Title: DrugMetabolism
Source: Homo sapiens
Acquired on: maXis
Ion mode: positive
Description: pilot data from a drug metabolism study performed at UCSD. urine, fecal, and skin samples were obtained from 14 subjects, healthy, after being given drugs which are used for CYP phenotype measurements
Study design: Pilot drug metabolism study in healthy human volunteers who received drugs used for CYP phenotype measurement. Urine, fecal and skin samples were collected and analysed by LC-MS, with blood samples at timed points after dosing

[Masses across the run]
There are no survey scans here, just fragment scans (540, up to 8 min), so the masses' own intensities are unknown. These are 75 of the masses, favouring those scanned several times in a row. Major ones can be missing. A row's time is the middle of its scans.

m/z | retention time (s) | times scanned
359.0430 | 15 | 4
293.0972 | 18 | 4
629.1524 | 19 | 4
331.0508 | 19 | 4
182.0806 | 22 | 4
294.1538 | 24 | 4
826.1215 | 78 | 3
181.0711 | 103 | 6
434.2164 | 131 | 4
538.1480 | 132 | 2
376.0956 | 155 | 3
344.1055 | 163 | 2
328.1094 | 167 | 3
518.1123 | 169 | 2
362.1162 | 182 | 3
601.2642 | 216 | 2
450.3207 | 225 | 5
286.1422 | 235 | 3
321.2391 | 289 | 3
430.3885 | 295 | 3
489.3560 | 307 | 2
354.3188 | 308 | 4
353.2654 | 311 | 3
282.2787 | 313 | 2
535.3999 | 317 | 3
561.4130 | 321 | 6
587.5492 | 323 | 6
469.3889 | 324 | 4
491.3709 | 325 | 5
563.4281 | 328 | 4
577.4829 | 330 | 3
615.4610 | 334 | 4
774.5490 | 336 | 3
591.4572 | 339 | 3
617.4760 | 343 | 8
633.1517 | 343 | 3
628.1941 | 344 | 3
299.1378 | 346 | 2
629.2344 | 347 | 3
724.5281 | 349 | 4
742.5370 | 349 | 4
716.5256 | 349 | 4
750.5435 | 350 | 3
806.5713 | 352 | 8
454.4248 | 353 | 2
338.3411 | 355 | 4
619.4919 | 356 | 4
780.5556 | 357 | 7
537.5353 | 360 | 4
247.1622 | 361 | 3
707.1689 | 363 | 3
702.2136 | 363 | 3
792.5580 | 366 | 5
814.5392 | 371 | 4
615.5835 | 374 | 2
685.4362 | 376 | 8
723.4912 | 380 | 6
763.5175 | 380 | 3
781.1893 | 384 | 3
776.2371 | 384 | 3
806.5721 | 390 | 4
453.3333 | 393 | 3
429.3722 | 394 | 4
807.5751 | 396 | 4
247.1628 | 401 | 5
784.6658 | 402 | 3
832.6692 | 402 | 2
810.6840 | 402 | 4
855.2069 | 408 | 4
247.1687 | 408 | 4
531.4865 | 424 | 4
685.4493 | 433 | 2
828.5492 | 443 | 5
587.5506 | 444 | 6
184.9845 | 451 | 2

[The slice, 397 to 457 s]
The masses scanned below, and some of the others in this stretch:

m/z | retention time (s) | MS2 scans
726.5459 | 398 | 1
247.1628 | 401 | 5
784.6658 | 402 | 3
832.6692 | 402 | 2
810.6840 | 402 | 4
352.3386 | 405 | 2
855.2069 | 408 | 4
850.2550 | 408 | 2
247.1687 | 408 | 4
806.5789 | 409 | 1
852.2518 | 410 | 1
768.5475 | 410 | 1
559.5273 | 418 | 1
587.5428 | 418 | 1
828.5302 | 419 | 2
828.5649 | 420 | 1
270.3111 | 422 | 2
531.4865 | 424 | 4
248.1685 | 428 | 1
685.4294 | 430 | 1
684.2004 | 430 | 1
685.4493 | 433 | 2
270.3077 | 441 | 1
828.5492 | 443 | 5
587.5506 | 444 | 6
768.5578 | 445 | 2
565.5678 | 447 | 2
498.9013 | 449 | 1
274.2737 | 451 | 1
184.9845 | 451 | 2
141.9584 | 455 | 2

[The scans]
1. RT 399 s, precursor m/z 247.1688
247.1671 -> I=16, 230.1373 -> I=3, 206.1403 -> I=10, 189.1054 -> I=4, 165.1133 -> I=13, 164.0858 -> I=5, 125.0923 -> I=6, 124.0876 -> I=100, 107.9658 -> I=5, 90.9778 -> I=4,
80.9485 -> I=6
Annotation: Ion formula probably C12H19N6+. A better scan would help confirm this. (p = 0.74).
Assigned peaks: 124.0876: C6H10N3+ | 165.1133: C8H13N4+ (loss of C4H6N2) | 206.1403: C10H16N5+ (loss of C2H3N) | 247.1671: precursor

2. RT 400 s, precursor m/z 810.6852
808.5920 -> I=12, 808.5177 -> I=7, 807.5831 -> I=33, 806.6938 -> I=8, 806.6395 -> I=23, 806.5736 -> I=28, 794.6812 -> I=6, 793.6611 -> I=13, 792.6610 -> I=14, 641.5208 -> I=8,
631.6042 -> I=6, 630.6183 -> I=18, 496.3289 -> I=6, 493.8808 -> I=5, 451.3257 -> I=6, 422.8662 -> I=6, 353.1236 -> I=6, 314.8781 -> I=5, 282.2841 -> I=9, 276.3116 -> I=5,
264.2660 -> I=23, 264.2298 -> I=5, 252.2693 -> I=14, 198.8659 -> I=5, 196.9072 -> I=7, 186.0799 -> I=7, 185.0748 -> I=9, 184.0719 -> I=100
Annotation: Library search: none. No formula scored well. Losses from the precursor: NH3 to 793.6611, C6H12O6 to 630.6183.

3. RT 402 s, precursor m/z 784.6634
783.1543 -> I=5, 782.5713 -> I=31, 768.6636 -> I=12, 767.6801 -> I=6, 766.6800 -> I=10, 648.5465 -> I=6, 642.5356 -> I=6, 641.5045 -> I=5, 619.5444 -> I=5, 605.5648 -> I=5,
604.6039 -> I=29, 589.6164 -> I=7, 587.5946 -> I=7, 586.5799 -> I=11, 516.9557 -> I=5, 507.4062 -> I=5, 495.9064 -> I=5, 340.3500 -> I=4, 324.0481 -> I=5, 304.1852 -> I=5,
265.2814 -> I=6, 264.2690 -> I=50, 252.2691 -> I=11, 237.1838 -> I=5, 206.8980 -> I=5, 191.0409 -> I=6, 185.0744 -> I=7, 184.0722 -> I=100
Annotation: Lipid: HexCer 18:1;O2/22:0 (C46H89NO8, [M+H]+).
Assigned peaks: 237.1838: C15H25O2+ | 252.2691: C17H34N+ | 264.2690: C18H34N+ | 586.5799: C36H76NO4+ | 604.6039: C40H78NO2+ | 605.5648: C43H73O+ | 619.5444: C36H75O7+

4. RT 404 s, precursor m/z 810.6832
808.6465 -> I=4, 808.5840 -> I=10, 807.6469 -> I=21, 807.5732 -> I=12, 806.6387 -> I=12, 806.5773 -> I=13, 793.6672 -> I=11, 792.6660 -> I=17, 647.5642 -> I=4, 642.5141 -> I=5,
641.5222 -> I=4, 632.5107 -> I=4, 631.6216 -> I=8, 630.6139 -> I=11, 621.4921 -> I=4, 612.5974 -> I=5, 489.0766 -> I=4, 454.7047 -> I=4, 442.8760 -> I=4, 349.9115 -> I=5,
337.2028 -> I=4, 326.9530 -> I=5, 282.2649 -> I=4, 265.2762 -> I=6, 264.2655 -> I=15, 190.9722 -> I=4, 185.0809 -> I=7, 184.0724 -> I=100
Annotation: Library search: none. No formula scored well. Losses from the precursor: H2O to 792.6660, C6H12O6 to 630.6139.

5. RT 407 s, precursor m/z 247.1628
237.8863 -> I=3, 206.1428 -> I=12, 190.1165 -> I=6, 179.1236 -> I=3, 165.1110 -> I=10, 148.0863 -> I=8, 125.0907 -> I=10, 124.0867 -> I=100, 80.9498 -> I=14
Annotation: The ion at 124.0867 would be the monomer if this is a proton-bound dimer. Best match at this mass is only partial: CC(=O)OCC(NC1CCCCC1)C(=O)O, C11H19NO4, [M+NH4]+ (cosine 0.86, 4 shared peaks). No formula scored well.

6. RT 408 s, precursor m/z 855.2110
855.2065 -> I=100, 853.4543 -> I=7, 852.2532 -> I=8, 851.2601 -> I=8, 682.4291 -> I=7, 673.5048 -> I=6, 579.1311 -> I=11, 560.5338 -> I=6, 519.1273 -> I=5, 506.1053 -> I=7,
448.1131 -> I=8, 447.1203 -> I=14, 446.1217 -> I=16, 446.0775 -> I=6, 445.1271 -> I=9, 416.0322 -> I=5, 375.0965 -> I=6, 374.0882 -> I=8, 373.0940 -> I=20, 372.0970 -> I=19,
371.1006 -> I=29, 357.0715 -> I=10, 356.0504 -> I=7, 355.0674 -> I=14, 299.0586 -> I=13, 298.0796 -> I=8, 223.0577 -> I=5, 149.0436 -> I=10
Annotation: Ion formula probably C42H40NaO18+. A better scan would help confirm this. (p = 0.75).
Assigned peaks: 149.0436: C5H9O5+ | 371.1006: C25H16NaO2+ | 855.2065: precursor

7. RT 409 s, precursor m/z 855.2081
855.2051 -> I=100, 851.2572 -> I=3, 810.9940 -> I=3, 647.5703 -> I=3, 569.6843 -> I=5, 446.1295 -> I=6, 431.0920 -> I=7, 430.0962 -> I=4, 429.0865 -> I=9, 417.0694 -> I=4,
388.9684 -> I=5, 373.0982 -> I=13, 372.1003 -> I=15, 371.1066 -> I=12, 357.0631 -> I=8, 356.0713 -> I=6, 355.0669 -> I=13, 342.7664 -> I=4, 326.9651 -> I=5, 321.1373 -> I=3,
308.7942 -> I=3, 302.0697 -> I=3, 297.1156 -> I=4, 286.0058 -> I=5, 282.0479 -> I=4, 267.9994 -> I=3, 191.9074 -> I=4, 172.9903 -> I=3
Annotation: Reads as siloxane background ion. A better scan would help confirm this. (p = 0.93)

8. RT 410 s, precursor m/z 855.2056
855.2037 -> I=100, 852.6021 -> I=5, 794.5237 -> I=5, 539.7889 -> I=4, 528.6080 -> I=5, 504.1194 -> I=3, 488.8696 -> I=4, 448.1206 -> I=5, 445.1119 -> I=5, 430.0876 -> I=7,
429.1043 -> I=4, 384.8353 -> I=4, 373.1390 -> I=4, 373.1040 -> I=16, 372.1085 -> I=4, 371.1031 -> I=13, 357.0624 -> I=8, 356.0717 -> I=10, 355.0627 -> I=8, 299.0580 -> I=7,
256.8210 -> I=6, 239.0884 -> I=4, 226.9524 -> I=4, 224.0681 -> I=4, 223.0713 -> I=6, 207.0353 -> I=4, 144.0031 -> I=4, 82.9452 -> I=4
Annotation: Reads as siloxane background ion. A better scan would help confirm this. (p = 0.93)

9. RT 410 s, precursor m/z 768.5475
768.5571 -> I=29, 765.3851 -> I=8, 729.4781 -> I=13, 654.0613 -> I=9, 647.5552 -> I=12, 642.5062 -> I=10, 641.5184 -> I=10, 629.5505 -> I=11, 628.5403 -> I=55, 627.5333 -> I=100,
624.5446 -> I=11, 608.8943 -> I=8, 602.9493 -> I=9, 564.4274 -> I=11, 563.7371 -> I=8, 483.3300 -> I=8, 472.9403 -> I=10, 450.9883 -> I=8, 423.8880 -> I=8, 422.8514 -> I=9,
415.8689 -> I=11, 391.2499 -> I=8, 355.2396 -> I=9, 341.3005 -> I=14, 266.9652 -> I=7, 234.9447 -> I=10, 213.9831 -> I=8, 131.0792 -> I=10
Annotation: Probably PE 38:4, C43H78NO8P, as [M+H]+. (p = 0.75).
Assigned peaks: 341.3005: C21H41O3+ | 624.5446: C38H75NO3P+ | 627.5333: C41H71O4+ | 628.5403: C37H75NO4P+ | 629.5505: C41H73O4+ | 768.5571: precursor

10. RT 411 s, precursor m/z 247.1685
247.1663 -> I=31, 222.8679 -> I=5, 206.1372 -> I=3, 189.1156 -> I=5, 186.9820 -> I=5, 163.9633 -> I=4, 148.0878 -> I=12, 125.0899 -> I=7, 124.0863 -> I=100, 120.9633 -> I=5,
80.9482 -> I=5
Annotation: Ion formula probably C12H19N6+. A better scan would help confirm this. (p = 0.88).
Assigned peaks: 124.0863: C6H10N3+ | 148.0878: C8H10N3+ (loss of C4H9N3) | 247.1663: precursor

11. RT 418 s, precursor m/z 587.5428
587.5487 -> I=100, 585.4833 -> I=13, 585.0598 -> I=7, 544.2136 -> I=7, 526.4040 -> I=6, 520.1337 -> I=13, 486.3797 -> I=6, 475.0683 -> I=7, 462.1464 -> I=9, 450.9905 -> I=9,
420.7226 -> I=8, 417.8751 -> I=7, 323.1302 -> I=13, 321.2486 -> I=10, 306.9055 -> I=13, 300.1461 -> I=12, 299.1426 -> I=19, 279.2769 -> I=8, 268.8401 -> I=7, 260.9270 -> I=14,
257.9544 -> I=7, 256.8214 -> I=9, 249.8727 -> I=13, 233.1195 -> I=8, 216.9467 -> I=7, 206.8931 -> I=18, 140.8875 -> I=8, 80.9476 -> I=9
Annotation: Ion formula probably C36H72N2NaO2+. Another ion of the same compound would help confirm this.

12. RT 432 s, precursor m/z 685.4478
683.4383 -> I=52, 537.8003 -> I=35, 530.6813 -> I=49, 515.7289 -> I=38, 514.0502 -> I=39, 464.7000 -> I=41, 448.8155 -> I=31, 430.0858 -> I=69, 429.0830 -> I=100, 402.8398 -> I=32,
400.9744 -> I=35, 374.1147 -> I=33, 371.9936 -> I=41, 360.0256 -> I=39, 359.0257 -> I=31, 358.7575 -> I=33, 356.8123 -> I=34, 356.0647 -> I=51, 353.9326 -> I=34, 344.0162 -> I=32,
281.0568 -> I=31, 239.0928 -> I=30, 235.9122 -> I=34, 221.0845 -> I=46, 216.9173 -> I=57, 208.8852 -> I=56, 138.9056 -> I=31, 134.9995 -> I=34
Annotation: Ion formula probably C33H61N6O9+. The call may need more than this one scan.

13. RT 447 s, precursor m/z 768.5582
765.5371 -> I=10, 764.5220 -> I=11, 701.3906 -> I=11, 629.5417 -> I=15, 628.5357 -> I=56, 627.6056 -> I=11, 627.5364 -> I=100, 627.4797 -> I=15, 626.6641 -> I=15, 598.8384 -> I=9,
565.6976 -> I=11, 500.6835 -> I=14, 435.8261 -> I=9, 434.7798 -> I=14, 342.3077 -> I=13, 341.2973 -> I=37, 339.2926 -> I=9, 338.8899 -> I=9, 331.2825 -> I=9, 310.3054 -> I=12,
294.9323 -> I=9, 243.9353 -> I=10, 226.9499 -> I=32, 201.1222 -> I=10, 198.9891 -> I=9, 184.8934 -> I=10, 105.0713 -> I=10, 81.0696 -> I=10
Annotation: Probably PE 38:4, C43H78NO8P, as [M+H]+. (p = 0.75).
Assigned peaks: 81.0696: C6H9+ | 331.2825: C19H39O4+ | 627.5364: C41H71O4+ | 628.5357: C37H75NO4P+

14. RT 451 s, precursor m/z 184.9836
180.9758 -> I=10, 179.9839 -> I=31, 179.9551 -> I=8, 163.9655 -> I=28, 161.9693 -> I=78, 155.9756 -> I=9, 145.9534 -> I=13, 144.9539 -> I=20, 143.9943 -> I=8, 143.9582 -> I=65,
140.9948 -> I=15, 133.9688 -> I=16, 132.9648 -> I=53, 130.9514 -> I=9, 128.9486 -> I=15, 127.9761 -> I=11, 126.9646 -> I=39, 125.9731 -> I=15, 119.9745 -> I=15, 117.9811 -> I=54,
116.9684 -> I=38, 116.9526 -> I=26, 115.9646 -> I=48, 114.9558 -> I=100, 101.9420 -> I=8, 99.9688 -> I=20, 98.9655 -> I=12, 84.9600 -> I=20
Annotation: Reads as inorganic or metal-containing ion. (p = 0.80)

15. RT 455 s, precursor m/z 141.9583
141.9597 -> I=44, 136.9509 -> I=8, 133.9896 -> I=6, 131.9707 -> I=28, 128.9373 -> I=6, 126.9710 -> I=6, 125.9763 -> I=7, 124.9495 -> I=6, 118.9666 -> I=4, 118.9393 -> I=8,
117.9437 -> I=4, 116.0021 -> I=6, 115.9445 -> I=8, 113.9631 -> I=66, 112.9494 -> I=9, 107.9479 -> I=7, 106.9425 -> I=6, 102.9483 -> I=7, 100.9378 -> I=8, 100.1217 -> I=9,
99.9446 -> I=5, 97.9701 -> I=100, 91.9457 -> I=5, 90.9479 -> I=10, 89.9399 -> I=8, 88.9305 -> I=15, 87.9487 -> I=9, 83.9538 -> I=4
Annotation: Reads as inorganic or metal-containing ion. (p = 0.80)

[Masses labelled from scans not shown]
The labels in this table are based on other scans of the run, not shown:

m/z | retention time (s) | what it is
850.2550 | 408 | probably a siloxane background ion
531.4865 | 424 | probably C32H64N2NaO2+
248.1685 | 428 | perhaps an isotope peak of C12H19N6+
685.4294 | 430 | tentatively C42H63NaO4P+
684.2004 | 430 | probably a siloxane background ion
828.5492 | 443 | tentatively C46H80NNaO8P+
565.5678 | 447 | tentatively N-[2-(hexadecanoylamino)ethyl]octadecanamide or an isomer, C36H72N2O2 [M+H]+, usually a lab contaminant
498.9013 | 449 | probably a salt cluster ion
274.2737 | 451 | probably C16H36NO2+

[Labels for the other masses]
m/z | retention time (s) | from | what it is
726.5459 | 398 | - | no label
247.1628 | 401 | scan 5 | no label
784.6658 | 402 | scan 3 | HexCer 18:1;O2/22:0, C46H89NO8 [M+H]+
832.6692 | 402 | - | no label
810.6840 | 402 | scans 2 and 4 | no label
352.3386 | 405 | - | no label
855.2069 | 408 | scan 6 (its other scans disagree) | tentatively C42H40NaO18+
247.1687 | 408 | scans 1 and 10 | tentatively C12H19N6+
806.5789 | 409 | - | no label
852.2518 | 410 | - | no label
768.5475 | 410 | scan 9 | likely PE 38:4, C43H78NO8P [M+H]+
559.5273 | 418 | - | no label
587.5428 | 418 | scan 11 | tentatively C36H72N2NaO2+
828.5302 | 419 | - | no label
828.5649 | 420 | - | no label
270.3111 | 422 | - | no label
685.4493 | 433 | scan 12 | tentatively C33H61N6O9+
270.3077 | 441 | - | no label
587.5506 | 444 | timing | probably [M+Na]+ of the molecule that gives 565.5678 (tentatively N-[2-(hexadecanoylamino)ethyl]octadecanamide or an isomer), usually a lab contaminant
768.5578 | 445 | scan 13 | likely PE 38:4, C43H78NO8P [M+H]+
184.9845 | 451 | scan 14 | probably an inorganic or metal-containing ion
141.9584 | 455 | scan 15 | probably an inorganic or metal-containing ion

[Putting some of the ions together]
- At 447 s, 2 masses probably come from one molecule, tentatively N-[2-(hexadecanoylamino)ethyl]octadecanamide or an isomer (C36H72N2O2), usually a lab contaminant: 565.5678 [M+H]+ and 587.5506 [M+Na]+.